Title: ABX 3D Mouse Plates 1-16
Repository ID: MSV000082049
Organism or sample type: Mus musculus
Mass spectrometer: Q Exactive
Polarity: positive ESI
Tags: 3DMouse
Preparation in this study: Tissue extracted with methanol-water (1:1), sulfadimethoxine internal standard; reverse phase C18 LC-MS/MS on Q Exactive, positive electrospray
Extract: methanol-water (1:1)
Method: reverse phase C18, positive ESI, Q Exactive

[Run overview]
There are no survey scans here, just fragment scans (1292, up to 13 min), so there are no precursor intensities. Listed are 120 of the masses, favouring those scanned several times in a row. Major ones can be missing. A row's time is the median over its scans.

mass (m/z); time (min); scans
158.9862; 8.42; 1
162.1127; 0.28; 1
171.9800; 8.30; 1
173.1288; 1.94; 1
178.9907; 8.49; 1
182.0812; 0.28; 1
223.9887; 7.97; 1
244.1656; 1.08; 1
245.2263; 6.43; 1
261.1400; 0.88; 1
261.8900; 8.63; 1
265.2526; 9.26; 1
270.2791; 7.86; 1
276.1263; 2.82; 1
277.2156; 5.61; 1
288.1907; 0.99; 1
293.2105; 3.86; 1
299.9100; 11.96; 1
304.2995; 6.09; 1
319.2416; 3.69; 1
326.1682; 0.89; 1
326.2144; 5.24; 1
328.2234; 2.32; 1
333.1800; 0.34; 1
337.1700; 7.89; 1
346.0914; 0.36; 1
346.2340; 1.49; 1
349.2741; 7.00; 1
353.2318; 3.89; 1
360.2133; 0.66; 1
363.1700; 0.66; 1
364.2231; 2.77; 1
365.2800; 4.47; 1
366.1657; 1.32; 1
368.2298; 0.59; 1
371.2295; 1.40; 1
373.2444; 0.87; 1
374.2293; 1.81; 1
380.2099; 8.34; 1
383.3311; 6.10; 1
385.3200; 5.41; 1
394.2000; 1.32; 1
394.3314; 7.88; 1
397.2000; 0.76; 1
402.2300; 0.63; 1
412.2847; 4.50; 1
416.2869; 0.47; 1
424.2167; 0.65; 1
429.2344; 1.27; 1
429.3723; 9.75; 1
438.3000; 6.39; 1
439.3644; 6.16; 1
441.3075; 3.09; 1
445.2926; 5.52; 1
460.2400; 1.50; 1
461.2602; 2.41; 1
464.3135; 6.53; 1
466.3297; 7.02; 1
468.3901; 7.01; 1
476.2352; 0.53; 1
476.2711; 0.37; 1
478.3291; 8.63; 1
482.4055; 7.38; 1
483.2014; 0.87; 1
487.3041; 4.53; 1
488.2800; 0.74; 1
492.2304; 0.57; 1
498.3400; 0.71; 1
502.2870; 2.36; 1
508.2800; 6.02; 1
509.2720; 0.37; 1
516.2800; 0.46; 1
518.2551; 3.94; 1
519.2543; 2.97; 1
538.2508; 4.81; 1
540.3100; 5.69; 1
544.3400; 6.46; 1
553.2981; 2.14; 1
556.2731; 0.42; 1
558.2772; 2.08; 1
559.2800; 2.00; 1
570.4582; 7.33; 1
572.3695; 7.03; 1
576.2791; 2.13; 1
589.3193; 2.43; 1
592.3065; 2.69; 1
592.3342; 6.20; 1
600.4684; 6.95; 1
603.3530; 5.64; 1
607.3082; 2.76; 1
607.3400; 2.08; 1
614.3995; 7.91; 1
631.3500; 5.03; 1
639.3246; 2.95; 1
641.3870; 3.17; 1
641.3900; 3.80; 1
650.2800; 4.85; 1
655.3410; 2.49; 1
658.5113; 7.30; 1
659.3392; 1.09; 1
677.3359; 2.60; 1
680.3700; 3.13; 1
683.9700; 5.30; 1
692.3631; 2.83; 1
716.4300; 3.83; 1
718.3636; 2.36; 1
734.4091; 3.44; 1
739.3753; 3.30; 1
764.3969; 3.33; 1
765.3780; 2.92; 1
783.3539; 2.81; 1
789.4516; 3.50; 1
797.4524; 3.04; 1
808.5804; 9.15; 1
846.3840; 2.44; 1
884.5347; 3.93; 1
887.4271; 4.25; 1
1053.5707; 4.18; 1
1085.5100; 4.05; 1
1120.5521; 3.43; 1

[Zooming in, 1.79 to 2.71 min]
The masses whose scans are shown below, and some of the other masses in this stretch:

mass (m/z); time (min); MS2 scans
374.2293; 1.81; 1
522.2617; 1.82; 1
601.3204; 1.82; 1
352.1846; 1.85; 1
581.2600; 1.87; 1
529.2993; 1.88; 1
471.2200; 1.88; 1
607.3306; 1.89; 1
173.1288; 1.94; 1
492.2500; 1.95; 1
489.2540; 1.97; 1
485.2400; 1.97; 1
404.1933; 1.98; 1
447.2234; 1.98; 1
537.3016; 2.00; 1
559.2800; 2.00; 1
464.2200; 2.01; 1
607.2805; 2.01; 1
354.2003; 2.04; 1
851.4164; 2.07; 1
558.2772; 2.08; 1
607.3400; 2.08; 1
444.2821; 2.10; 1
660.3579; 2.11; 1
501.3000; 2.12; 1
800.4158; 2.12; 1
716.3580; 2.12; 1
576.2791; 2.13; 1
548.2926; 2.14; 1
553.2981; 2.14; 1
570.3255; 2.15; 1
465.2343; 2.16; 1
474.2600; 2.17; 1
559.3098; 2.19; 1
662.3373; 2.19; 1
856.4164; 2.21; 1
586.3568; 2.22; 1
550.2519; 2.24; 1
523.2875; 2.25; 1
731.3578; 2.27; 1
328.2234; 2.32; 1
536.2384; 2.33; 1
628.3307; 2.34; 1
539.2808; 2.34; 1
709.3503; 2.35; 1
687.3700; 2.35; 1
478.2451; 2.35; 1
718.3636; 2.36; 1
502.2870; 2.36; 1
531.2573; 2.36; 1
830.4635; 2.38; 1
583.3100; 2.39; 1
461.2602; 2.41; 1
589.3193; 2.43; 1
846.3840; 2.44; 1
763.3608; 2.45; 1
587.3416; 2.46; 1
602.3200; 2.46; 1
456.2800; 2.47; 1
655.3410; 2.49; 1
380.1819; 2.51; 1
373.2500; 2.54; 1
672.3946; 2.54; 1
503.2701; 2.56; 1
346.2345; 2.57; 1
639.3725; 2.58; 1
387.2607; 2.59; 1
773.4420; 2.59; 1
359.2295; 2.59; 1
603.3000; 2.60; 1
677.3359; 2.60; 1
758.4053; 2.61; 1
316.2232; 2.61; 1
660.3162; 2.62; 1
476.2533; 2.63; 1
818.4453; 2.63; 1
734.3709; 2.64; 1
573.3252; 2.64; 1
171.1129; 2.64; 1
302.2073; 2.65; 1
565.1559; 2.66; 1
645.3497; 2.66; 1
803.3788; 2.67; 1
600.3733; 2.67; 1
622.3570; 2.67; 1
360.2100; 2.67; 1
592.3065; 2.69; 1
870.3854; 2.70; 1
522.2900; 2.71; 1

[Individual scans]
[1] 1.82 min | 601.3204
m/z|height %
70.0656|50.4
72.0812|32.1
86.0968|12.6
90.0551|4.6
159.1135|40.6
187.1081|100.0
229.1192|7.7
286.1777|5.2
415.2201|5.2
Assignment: Best ion formula, uncertain: C26H45N6O10+. This ion alone may not settle the call.
Assigned peaks: m/z 70.0656 C4H8N+; m/z 72.0812 C4H10N+; m/z 86.0968 C5H12N+; m/z 90.0551 C3H8NO2+; m/z 159.1135 C7H15N2O2+; m/z 187.1081 C8H15N2O3+; m/z 415.2201 C18H31N4O7+ (C8H14N2O3 lost)

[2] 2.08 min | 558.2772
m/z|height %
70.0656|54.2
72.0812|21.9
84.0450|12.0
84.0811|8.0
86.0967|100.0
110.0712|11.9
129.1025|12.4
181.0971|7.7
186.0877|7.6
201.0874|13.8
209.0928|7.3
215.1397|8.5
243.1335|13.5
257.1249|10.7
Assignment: Low-mass fragments fit 110.0712 C5H8N3+, 86.0967 C5H12N+, 84.0811 C5H10N+, 84.0450 C4H6NO+, 72.0812 C4H10N+, 70.0656 C4H8N+.

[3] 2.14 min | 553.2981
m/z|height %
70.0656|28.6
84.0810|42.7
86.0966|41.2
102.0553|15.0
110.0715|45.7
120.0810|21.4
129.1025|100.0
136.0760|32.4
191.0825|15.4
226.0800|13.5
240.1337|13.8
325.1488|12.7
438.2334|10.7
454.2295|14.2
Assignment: The ion is C25H41N6O8+. This ion alone may not settle the call.
Assigned peaks: m/z 70.0656 C4H8N+; m/z 84.0810 C5H10N+; m/z 86.0966 C5H12N+; m/z 102.0553 C4H8NO2+; m/z 110.0715 C5H8N3+; m/z 120.0810 C8H10N+; m/z 136.0760 C8H10NO+; m/z 191.0825 C10H11N2O2+; m/z 240.1337 C11H18N3O3+; m/z 438.2334 C20H32N5O6+ (C5H9NO2 lost); m/z 454.2295 C20H32N5O7+ (C5H9NO lost)

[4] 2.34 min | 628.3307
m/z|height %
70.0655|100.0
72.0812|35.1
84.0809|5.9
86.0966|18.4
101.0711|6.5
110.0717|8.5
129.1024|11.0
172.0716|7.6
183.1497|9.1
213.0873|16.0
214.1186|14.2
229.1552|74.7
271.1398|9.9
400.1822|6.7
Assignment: Likely formula C27H45N7O10 ([M+H]+, ion C27H46N7O10+). Likely class: Polypeptides.
Assigned peaks: m/z 70.0655 C4H8N+; m/z 72.0812 C4H10N+; m/z 84.0809 C5H10N+; m/z 86.0966 C5H12N+; m/z 101.0711 C4H9N2O+; m/z 110.0717 C5H8N3+; m/z 172.0716 C6H10N3O3+; m/z 183.1497 C10H19N2O+; m/z 213.0873 C9H13N2O4+; m/z 214.1186 C9H16N3O3+; m/z 229.1552 C11H21N2O3+; m/z 400.1822 C16H26N5O7+

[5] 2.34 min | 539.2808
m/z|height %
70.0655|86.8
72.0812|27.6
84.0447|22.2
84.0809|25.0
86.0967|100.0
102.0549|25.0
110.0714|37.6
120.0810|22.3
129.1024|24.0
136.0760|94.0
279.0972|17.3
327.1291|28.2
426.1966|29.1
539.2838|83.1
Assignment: Best ion formula, uncertain: C24H39N6O8+. This ion alone may not settle the call.
Assigned peaks: m/z 70.0655 C4H8N+; m/z 72.0812 C4H10N+; m/z 84.0447 C4H6NO+; m/z 84.0809 C5H10N+; m/z 86.0967 C5H12N+; m/z 102.0549 C4H8NO2+; m/z 110.0714 C5H8N3+; m/z 120.0810 C8H10N+; m/z 136.0760 C8H10NO+; m/z 279.0972 C13H15N2O5+; m/z 327.1291 C13H19N4O6+; m/z 539.2838 C24H39N6O8+ (precursor)

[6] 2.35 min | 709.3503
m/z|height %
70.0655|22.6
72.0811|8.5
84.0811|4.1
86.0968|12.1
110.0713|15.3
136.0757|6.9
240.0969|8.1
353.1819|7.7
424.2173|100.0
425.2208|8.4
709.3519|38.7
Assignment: Low-mass fragments fit 136.0757 C8H10NO+, 110.0713 C5H8N3+, 86.0968 C5H12N+, 72.0811 C4H10N+, 70.0655 C4H8N+.

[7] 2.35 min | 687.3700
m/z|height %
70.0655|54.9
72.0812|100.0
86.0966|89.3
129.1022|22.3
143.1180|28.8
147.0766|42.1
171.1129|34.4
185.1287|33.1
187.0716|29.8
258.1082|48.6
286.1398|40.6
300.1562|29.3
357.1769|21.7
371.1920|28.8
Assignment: Low-mass fragments fit 147.0766 C5H11N2O3+, 143.1180 C7H15N2O+, 86.0966 C5H12N+, 72.0812 C4H10N+, 70.0655 C4H8N+.

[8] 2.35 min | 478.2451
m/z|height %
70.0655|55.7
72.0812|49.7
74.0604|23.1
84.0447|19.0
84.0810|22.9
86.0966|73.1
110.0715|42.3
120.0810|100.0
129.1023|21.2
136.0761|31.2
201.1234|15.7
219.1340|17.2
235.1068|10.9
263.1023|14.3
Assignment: Formula candidates: C26H32N5O4+, score 0.13. Low-mass fragments fit 136.0761 C8H10NO+, 120.0810 C8H10N+, 110.0715 C5H8N3+, 86.0966 C5H12N+, 84.0810 C5H10N+, 84.0447 C4H6NO+, 74.0604 C3H8NO+, 72.0812 C4H10N+, 70.0655 C4H8N+.

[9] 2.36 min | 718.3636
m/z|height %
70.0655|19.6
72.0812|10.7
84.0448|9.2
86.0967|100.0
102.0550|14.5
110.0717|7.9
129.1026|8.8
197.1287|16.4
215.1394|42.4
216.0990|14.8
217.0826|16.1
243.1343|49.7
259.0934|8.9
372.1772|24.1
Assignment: Best ion formula, uncertain: C30H52N7O13+.
Assigned peaks: m/z 70.0655 C4H8N+; m/z 72.0812 C4H10N+; m/z 84.0448 C4H6NO+; m/z 86.0967 C5H12N+; m/z 102.0550 C4H8NO2+; m/z 110.0717 C5H8N3+; m/z 197.1287 C10H17N2O2+; m/z 215.1394 C10H19N2O3+; m/z 243.1343 C11H19N2O4+

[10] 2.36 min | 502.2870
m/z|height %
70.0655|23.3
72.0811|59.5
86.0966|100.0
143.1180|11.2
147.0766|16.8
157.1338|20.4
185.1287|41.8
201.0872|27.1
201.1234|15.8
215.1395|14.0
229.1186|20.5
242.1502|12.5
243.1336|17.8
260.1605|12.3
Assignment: Likely formula C22H39N5O8 ([M+H]+, ion C22H40N5O8+). Likely class: Carboxylic acids and derivatives.
Assigned peaks: m/z 70.0655 C4H8N+; m/z 72.0811 C4H10N+; m/z 86.0966 C5H12N+; m/z 143.1180 C7H15N2O+; m/z 147.0766 C5H11N2O3+; m/z 157.1338 C8H17N2O+; m/z 185.1287 C9H17N2O2+; m/z 201.0872 C8H13N2O4+; m/z 201.1234 C9H17N2O3+; m/z 215.1395 C10H19N2O3+; m/z 229.1186 C10H17N2O4+; m/z 242.1502 C11H20N3O3+; m/z 243.1336 C11H19N2O4+; m/z 260.1605 C11H22N3O4+

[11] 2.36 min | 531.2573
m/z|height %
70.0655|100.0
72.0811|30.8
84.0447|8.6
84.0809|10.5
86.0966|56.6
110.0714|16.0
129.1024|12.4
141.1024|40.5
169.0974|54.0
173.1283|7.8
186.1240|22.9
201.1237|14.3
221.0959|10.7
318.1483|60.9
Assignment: Best ion formula, uncertain: C22H39N6O7S+.
Chance of each structure for C22H38N6O7S [M+H]+: CSCCC(NC(=O)C(C)NC(=O)C1CCCN1C(=O)C(NC(=O)C(N)CC(N)=O)C(C)C)C(=O)O (in silico): 17%; something else: 83%
Assigned peaks: m/z 70.0655 C4H8N+; m/z 72.0811 C4H10N+; m/z 84.0447 C4H6NO+; m/z 84.0809 C5H10N+; m/z 86.0966 C5H12N+; m/z 110.0714 C5H8N3+; m/z 141.1024 C7H13N2O+; m/z 169.0974 C8H13N2O2+; m/z 173.1283 C8H17N2O2+; m/z 186.1240 C8H16N3O2+; m/z 201.1237 C9H17N2O3+

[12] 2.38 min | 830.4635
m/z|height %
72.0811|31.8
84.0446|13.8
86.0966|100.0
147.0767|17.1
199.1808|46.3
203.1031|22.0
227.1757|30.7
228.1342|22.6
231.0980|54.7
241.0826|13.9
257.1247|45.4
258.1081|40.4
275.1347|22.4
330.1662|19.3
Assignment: Best ion formula, uncertain: C36H64N9O13+.
Assigned peaks: m/z 72.0811 C4H10N+; m/z 84.0446 C4H6NO+; m/z 86.0966 C5H12N+; m/z 147.0767 C5H11N2O3+; m/z 199.1808 C11H23N2O+; m/z 203.1031 C8H15N2O4+; m/z 227.1757 C12H23N2O2+; m/z 228.1342 C10H18N3O3+; m/z 231.0980 C9H15N2O5+; m/z 257.1247 C10H17N4O4+; m/z 258.1081 C10H16N3O5+; m/z 275.1347 C10H19N4O5+; m/z 330.1662 C14H24N3O6+

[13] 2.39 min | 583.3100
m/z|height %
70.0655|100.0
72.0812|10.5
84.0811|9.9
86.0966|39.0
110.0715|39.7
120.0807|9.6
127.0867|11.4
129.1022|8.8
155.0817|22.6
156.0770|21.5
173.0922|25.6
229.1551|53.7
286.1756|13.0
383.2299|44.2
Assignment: Low-mass fragments fit 173.0922 C7H13N2O3+, 156.0770 C6H10N3O2+, 155.0817 C7H11N2O2+, 127.0867 C6H11N2O+, 120.0807 C8H10N+, 110.0715 C5H8N3+, 86.0966 C5H12N+, 84.0811 C5H10N+, 72.0812 C4H10N+, 70.0655 C4H8N+.

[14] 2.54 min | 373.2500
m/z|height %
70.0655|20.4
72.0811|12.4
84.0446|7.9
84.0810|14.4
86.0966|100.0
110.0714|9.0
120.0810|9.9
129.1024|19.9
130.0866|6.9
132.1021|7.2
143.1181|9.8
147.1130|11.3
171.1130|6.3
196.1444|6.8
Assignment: Formula candidates: C22H33N2O3+, score 0.11. Low-mass fragments fit 171.1130 C8H15N2O2+, 147.1130 C6H15N2O2+, 143.1181 C7H15N2O+, 132.1021 C6H14NO2+, 130.0866 C6H12NO2+, 120.0810 C8H10N+, 110.0714 C5H8N3+, 86.0966 C5H12N+, 84.0810 C5H10N+, 84.0446 C4H6NO+, 72.0811 C4H10N+, 70.0655 C4H8N+.

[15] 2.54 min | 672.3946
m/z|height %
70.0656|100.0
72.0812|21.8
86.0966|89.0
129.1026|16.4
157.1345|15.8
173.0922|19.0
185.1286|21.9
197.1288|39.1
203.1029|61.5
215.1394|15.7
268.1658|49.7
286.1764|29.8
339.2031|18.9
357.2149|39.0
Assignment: Low-mass fragments fit 173.0922 C7H13N2O3+, 157.1345 C8H17N2O+, 86.0966 C5H12N+, 72.0812 C4H10N+, 70.0656 C4H8N+.

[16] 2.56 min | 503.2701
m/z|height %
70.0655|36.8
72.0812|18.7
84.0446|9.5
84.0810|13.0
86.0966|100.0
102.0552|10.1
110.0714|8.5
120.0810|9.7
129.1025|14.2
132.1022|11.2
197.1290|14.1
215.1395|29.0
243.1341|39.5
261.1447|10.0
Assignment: Likely formula C22H38N4O9 ([M+H]+, ion C22H39N4O9+).
Chance of each structure for C22H38N4O9 [M+H]+: CC(C)CC(N)C(=O)NC(CCC(=O)O)C(=O)NC(CCC(=O)O)C(=O)NC(CC(C)C)C(=O)O: 13%; something else: 87%
Assigned peaks: m/z 70.0655 C4H8N+; m/z 72.0812 C4H10N+; m/z 84.0446 C4H6NO+; m/z 84.0810 C5H10N+; m/z 86.0966 C5H12N+; m/z 102.0552 C4H8NO2+; m/z 110.0714 C5H8N3+; m/z 120.0810 C8H10N+; m/z 132.1022 C6H14NO2+; m/z 197.1290 C10H17N2O2+; m/z 215.1395 C10H19N2O3+; m/z 243.1341 C11H19N2O4+; m/z 261.1447 C11H21N2O5+

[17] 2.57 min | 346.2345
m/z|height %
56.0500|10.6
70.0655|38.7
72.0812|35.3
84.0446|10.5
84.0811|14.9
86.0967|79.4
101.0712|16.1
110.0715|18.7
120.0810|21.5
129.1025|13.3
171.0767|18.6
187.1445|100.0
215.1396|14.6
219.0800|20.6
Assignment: Likely formula C16H31N3O5 ([M+H]+, ion C16H32N3O5+). Likely class: Polypeptides.
Chance of each structure for C16H31N3O5 [M+H]+: Thr-Ile-Ile, CCC(C)C(NC(=O)C(NC(=O)C(N)C(C)O)C(C)CC)C(=O)O: 18%; Thr-Leu-Ile, CCC(C)C(NC(=O)C(CC(C)C)NC(=O)C(N)C(C)O)C(=O)O: 5%; Thr-Ile-Leu, CCC(C)C(NC(=O)C(N)C(C)O)C(=O)NC(CC(C)C)C(=O)O: 4%; something else: 73%
Assigned peaks: m/z 56.0500 C3H6N+; m/z 70.0655 C4H8N+; m/z 72.0812 C4H10N+; m/z 84.0446 C4H6NO+; m/z 84.0811 C5H10N+; m/z 86.0967 C5H12N+; m/z 101.0712 C4H9N2O+; m/z 110.0715 C5H8N3+; m/z 120.0810 C8H10N+; m/z 171.0767 C7H11N2O3+ (C9H21NO2 lost); m/z 187.1445 C9H19N2O2+ (C7H13NO3 lost); m/z 215.1396 C10H19N2O3+ (C6H13NO2 lost)

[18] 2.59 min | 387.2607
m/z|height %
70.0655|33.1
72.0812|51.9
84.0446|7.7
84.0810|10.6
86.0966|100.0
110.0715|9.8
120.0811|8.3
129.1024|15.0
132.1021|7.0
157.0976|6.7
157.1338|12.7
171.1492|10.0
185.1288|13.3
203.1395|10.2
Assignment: Likely formula C18H34N4O5 ([M+H]+, ion C18H35N4O5+).
Chance of each structure for C18H34N4O5 [M+H]+: CCC(C)C(N)C(=O)NC(C)C(=O)NC(C)C(=O)NC(C(=O)O)C(C)CC: 9%; CCC(C)C(NC(=O)C(NC(=O)C(C)NC(=O)C(C)N)C(C)CC)C(=O)O: 6%; CCC(C)C(NC(=O)C(C)NC(=O)C(C)NC(=O)C(N)CC(C)C)C(=O)O (in silico): 3%; something else: 82%
Assigned peaks: m/z 70.0655 C4H8N+; m/z 72.0812 C4H10N+; m/z 84.0446 C4H6NO+; m/z 84.0810 C5H10N+; m/z 86.0966 C5H12N+; m/z 110.0715 C5H8N3+; m/z 120.0811 C8H10N+; m/z 132.1021 C6H14NO2+; m/z 157.0976 C7H13N2O2+; m/z 157.1338 C8H17N2O+; m/z 171.1492 C9H19N2O+; m/z 185.1288 C9H17N2O2+; m/z 203.1395 C9H19N2O3+ (C9H16N2O2 lost)

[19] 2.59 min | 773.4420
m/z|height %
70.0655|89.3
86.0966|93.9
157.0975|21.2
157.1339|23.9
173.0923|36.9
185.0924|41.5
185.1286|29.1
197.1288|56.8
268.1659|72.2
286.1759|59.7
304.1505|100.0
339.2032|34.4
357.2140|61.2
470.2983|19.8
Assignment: Best ion formula, uncertain: C34H61N8O12+.
Assigned peaks: m/z 70.0655 C4H8N+; m/z 86.0966 C5H12N+; m/z 157.0975 C7H13N2O2+; m/z 157.1339 C8H17N2O+; m/z 173.0923 C7H13N2O3+; m/z 185.0924 C8H13N2O3+; m/z 185.1286 C9H17N2O2+; m/z 197.1288 C10H17N2O2+; m/z 268.1659 C13H22N3O3+; m/z 286.1759 C13H24N3O4+; m/z 304.1505 C12H22N3O6+

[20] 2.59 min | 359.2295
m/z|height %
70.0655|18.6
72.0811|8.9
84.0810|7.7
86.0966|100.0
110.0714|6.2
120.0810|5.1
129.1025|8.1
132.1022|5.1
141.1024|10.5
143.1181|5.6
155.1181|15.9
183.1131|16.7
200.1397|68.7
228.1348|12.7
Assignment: [M+H]+ of C16H30N4O5; a weak lead is Leu-Asn-Ile, CCC(C)C(NC(=O)C(CC(N)=O)NC(=O)C(N)CC(C)C)C(=O)O or something close to it.
Chance of each structure for C16H30N4O5 [M+H]+: Leu-Asn-Ile, CCC(C)C(NC(=O)C(CC(N)=O)NC(=O)C(N)CC(C)C)C(=O)O: 17%; Ile-Asn-Ile, CCC(C)C(N)C(=O)NC(CC(N)=O)C(=O)NC(C(=O)O)C(C)CC: 12%; Ile-Asn-Leu, CCC(C)C(N)C(=O)NC(CC(N)=O)C(=O)NC(CC(C)C)C(=O)O: 7%; Leu-Asn-Leu, CC(C)CC(N)C(=O)NC(CC(N)=O)C(=O)NC(CC(C)C)C(=O)O: 6%; something else: 58%
Assigned peaks: m/z 70.0655 C4H8N+; m/z 72.0811 C4H10N+; m/z 84.0810 C5H10N+; m/z 86.0966 C5H12N+; m/z 110.0714 C5H8N3+; m/z 120.0810 C8H10N+; m/z 132.1022 C6H14NO2+; m/z 141.1024 C7H13N2O+; m/z 143.1181 C7H15N2O+; m/z 155.1181 C8H15N2O+; m/z 183.1131 C9H15N2O2+ (C7H16N2O3 lost); m/z 200.1397 C9H18N3O2+ (C7H13NO3 lost); m/z 228.1348 C10H18N3O3+ (C6H13NO2 lost)

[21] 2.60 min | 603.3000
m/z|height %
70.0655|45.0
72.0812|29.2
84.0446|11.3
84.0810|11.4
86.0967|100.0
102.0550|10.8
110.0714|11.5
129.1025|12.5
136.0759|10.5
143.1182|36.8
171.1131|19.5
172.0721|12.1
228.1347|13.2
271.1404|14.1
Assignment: Best ion formula, uncertain: C25H43N6O11+.
Assigned peaks: m/z 70.0655 C4H8N+; m/z 72.0812 C4H10N+; m/z 84.0446 C4H6NO+; m/z 84.0810 C5H10N+; m/z 86.0967 C5H12N+; m/z 102.0550 C4H8NO2+; m/z 110.0714 C5H8N3+; m/z 136.0759 C8H10NO+; m/z 143.1182 C7H15N2O+; m/z 171.1131 C8H15N2O2+; m/z 172.0721 C6H10N3O3+; m/z 228.1347 C10H18N3O3+; m/z 271.1404 C11H19N4O4+

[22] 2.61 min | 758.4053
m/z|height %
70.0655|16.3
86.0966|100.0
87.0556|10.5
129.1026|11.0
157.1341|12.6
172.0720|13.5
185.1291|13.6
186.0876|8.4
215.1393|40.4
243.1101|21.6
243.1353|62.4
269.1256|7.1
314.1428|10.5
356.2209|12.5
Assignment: Likely formula C32H55N9O12 ([M+H]+, ion C32H56N9O12+).
Assigned peaks: m/z 70.0655 C4H8N+; m/z 86.0966 C5H12N+; m/z 87.0556 C3H7N2O+; m/z 157.1341 C8H17N2O+; m/z 172.0720 C6H10N3O3+; m/z 185.1291 C9H17N2O2+; m/z 186.0876 C7H12N3O3+; m/z 215.1393 C10H19N2O3+; m/z 314.1428 C7H20N7O7+

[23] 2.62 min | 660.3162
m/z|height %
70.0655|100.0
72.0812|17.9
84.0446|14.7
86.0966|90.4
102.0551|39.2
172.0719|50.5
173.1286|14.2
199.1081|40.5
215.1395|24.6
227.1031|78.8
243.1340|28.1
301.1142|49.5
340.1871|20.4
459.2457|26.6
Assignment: Formula candidates: C30H50N3O11S+, score 0.14. Low-mass fragments fit 172.0719 C6H10N3O3+, 102.0551 C4H8NO2+, 86.0966 C5H12N+, 84.0446 C4H6NO+, 72.0812 C4H10N+, 70.0655 C4H8N+.

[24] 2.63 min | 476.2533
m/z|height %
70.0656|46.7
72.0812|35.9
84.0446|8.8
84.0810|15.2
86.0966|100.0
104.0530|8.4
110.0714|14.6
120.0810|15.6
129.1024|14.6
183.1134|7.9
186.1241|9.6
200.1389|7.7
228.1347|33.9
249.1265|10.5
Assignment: Low-mass fragments fit 120.0810 C8H10N+, 110.0714 C5H8N3+, 86.0966 C5H12N+, 84.0810 C5H10N+, 84.0446 C4H6NO+, 72.0812 C4H10N+, 70.0656 C4H8N+.

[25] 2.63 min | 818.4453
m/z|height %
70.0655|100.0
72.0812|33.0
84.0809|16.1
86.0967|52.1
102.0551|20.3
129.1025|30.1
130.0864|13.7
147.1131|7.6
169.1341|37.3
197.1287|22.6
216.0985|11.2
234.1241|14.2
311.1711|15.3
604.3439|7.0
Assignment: [M+H]+ of C38H59N9O11; a weak lead is CC(C)C(N)C(=O)NC(CC(=O)O)C(=O)N1CCCC1C(=O)NC(C(=O)NC(CC(N)=O)C(=O)NC(Cc1ccccc1)C(=O)NC(CCCCN)C(=O)O)C(C)C or something close to it.
Assigned peaks: m/z 70.0655 C4H8N+; m/z 72.0812 C4H10N+; m/z 84.0809 C5H10N+; m/z 86.0967 C5H12N+; m/z 102.0551 C4H8NO2+; m/z 130.0864 C6H12NO2+; m/z 147.1131 C6H15N2O2+; m/z 169.1341 C9H17N2O+; m/z 197.1287 C10H17N2O2+; m/z 216.0985 C8H14N3O4+; m/z 234.1241 C12H16N3O2+

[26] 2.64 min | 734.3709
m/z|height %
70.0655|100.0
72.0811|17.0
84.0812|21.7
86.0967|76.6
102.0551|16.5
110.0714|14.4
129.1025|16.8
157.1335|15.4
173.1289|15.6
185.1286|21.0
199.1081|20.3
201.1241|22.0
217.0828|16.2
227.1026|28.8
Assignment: Likely formula C34H51N7O11 ([M+H]+, ion C34H52N7O11+). Likely class: Polypeptides.
Assigned peaks: m/z 70.0655 C4H8N+; m/z 72.0811 C4H10N+; m/z 84.0812 C5H10N+; m/z 86.0967 C5H12N+; m/z 102.0551 C4H8NO2+; m/z 110.0714 C5H8N3+; m/z 157.1335 C8H17N2O+; m/z 173.1289 C8H17N2O2+; m/z 185.1286 C9H17N2O2+; m/z 199.1081 C9H15N2O3+; m/z 201.1241 C9H17N2O3+; m/z 227.1026 C10H15N2O4+

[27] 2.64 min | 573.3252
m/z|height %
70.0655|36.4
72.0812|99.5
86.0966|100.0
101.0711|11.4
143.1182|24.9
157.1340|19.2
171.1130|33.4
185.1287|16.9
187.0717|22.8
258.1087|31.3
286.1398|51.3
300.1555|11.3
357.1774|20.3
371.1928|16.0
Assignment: Best ion formula, uncertain: C25H45N6O9+. This scan alone may not settle the call.
Assigned peaks: m/z 70.0655 C4H8N+; m/z 72.0812 C4H10N+; m/z 86.0966 C5H12N+; m/z 101.0711 C4H9N2O+; m/z 143.1182 C7H15N2O+; m/z 157.1340 C8H17N2O+; m/z 171.1130 C8H15N2O2+; m/z 185.1287 C9H17N2O2+; m/z 187.0717 C7H11N2O4+; m/z 258.1087 C10H16N3O5+; m/z 286.1398 C12H20N3O5+; m/z 300.1555 C13H22N3O5+; m/z 357.1774 C15H25N4O6+; m/z 371.1928 C16H27N4O6+

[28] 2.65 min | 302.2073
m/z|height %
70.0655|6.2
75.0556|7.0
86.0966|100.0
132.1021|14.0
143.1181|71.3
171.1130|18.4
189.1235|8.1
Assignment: Likely formula C14H27N3O4 ([M+H]+, ion C14H28N3O4+).
Chance of each structure for C14H27N3O4 [M+H]+: Gly-Ile-Ile, CCC(C)C(NC(=O)C(NC(=O)CN)C(C)CC)C(=O)O: 17%; Gly-Leu-Ile, CCC(C)C(NC(=O)C(CC(C)C)NC(=O)CN)C(=O)O: 5%; Gly-Ile-Leu, CCC(C)C(NC(=O)CN)C(=O)NC(CC(C)C)C(=O)O: 4%; something else: 74%
Assigned peaks: m/z 70.0655 C4H8N+; m/z 75.0556 C2H7N2O+; m/z 86.0966 C5H12N+; m/z 132.1021 C6H14NO2+ (C8H14N2O2 lost); m/z 143.1181 C7H15N2O+ (C7H13NO3 lost); m/z 171.1130 C8H15N2O2+ (C6H13NO2 lost); m/z 189.1235 C8H17N2O3+ (C6H11NO lost)

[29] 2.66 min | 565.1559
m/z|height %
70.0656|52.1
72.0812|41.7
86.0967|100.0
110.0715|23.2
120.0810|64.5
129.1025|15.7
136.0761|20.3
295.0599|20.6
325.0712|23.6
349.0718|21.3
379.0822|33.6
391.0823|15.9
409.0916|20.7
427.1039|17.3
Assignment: Low-mass fragments fit 136.0761 C8H10NO+, 120.0810 C8H10N+, 110.0715 C5H8N3+, 86.0967 C5H12N+, 72.0812 C4H10N+, 70.0656 C4H8N+.

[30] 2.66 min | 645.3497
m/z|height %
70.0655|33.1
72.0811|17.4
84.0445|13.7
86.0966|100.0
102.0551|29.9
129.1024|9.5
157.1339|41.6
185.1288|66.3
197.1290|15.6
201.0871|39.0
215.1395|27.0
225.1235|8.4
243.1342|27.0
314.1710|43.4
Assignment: Likely formula C28H48N6O11 ([M+H]+, ion C28H49N6O11+).
Assigned peaks: m/z 70.0655 C4H8N+; m/z 72.0811 C4H10N+; m/z 84.0445 C4H6NO+; m/z 86.0966 C5H12N+; m/z 102.0551 C4H8NO2+; m/z 157.1339 C8H17N2O+; m/z 185.1288 C9H17N2O2+; m/z 197.1290 C10H17N2O2+; m/z 201.0871 C8H13N2O4+; m/z 215.1395 C10H19N2O3+; m/z 225.1235 C11H17N2O3+; m/z 243.1342 C11H19N2O4+; m/z 314.1710 C14H24N3O5+

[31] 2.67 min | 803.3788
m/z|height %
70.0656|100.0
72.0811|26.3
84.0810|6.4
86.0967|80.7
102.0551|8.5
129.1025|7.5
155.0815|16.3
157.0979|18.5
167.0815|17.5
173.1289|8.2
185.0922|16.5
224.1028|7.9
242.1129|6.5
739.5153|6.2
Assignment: Likely formula C33H54N8O15 ([M+H]+, ion C33H55N8O15+). Likely class: Polypeptides.
Assigned peaks: m/z 70.0656 C4H8N+; m/z 72.0811 C4H10N+; m/z 84.0810 C5H10N+; m/z 86.0967 C5H12N+; m/z 102.0551 C4H8NO2+; m/z 155.0815 C7H11N2O2+; m/z 157.0979 C7H13N2O2+; m/z 167.0815 C8H11N2O2+; m/z 173.1289 C8H17N2O2+; m/z 185.0922 C8H13N2O3+; m/z 224.1028 C10H14N3O3+; m/z 242.1129 C10H16N3O4+

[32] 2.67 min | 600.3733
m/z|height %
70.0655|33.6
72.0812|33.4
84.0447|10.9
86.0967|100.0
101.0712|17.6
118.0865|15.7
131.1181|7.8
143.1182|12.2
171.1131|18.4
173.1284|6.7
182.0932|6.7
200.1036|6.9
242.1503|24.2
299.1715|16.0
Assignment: Likely formula C27H49N7O8 ([M+H]+, ion C27H50N7O8+).
Assigned peaks: m/z 70.0655 C4H8N+; m/z 72.0812 C4H10N+; m/z 84.0447 C4H6NO+; m/z 86.0967 C5H12N+; m/z 101.0712 C4H9N2O+; m/z 118.0865 C5H12NO2+; m/z 131.1181 C6H15N2O+; m/z 143.1182 C7H15N2O+; m/z 171.1131 C8H15N2O2+; m/z 173.1284 C8H17N2O2+; m/z 182.0932 C8H12N3O2+; m/z 200.1036 C8H14N3O3+; m/z 242.1503 C11H20N3O3+

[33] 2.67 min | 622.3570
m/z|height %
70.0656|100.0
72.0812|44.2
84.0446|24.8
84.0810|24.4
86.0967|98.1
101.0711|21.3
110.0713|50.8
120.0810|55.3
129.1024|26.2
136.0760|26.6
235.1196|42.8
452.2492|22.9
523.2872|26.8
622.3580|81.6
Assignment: Comes out with scan 32, and together they fit one molecule, C27H49N7O8, as [M+H]+ there and [M+Na]+ here. From this scan alone: Best ion formula, uncertain: C29H48N7O8+. This ion alone may not settle the call.
Assigned peaks: m/z 70.0656 C4H8N+; m/z 72.0812 C4H10N+; m/z 84.0446 C4H6NO+; m/z 84.0810 C5H10N+; m/z 86.0967 C5H12N+; m/z 101.0711 C4H9N2O+; m/z 110.0713 C5H8N3+; m/z 120.0810 C8H10N+; m/z 136.0760 C8H10NO+; m/z 235.1196 C11H15N4O2+; m/z 452.2492 C21H34N5O6+ (C8H14N2O2 lost); m/z 523.2872 C24H39N6O7+ (C5H9NO lost); m/z 622.3580 C29H48N7O8+ (precursor)

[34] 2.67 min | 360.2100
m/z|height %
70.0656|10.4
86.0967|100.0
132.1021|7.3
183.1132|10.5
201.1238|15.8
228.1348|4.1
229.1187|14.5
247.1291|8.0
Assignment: Low-mass fragments fit 132.1021 C6H14NO2+, 86.0967 C5H12N+, 70.0656 C4H8N+.

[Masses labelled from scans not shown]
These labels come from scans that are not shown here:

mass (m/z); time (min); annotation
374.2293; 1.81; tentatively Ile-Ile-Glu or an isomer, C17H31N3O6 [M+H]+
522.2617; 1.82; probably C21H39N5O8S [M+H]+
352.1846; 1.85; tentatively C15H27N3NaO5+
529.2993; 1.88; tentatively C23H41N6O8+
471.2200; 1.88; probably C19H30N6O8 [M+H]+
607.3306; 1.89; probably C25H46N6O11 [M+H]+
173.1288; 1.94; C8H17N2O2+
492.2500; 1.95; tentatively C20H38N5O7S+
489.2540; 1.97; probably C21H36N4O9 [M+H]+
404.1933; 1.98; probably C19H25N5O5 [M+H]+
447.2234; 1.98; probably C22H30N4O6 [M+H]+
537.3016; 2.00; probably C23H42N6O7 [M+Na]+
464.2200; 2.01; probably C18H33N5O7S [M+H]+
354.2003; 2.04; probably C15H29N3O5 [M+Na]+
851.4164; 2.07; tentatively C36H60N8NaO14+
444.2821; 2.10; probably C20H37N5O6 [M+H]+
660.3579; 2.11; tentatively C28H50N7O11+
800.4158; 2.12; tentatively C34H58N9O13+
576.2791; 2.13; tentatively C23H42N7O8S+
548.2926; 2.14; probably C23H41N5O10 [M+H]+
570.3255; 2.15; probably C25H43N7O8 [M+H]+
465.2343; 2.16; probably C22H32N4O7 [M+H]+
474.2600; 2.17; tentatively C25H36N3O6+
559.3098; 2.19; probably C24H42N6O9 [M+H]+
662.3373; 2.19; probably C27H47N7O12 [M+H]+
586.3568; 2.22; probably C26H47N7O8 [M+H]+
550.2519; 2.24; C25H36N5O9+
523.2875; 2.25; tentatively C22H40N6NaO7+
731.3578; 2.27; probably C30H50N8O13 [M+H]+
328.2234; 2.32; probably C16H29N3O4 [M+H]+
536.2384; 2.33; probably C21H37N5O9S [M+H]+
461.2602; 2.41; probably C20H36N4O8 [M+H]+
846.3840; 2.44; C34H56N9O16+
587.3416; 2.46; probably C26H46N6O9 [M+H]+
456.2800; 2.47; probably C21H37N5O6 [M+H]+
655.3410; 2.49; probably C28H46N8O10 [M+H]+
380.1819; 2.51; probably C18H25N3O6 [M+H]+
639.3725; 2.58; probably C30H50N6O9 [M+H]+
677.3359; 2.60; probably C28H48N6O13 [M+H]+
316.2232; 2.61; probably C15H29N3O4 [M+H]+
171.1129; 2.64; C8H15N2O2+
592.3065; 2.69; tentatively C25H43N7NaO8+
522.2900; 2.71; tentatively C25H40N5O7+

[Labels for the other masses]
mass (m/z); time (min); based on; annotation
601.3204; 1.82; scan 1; tentatively C26H45N6O10+
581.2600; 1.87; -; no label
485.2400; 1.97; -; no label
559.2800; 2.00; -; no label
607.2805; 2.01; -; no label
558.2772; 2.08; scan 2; no label
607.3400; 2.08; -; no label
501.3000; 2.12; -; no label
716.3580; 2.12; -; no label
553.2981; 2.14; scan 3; probably C25H41N6O8+
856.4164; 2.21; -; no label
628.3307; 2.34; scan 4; probably C27H45N7O10 [M+H]+
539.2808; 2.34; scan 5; tentatively C24H39N6O8+
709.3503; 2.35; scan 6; no label
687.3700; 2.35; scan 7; no label
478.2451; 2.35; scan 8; no label
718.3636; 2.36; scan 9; tentatively C30H52N7O13+
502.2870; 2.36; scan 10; probably C22H39N5O8 [M+H]+
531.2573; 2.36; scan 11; tentatively C22H39N6O7S+
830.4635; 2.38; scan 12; tentatively C36H64N9O13+
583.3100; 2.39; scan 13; no label
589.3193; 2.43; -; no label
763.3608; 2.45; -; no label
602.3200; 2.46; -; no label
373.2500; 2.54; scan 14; no label
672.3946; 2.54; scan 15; no label
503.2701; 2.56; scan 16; probably C22H38N4O9 [M+H]+
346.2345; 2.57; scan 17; probably C16H31N3O5 [M+H]+
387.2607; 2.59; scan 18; probably C18H34N4O5 [M+H]+
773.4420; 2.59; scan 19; tentatively C34H61N8O12+
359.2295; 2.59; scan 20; tentatively Leu-Asn-Ile or an isomer, C16H30N4O5 [M+H]+
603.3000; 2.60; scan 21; tentatively C25H43N6O11+
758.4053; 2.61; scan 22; probably C32H55N9O12 [M+H]+
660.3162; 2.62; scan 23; no label
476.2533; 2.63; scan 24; no label
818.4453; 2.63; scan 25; tentatively CC(C)C(N)C(=O)NC(CC(=O)O)C(=O)N1CCCC1C(=O)NC(C(=O)NC(CC(N)=O)C(=O)NC(Cc1ccccc1)C(=O)NC(CCCCN)C(=O)O)C(C)C or an isomer, C38H59N9O11 [M+H]+
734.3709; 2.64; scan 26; probably C34H51N7O11 [M+H]+
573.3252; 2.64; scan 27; tentatively C25H45N6O9+
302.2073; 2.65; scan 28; probably C14H27N3O4 [M+H]+
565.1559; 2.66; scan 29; no label
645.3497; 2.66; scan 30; probably C28H48N6O11 [M+H]+
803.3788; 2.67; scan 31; probably C33H54N8O15 [M+H]+
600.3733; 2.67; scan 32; probably C27H49N7O8 [M+H]+
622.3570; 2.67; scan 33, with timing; tentatively C29H48N7O8+, though it may just be [M+Na]+ of the molecule that gives 600.3733 (C27H49N7O8)
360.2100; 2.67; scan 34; no label
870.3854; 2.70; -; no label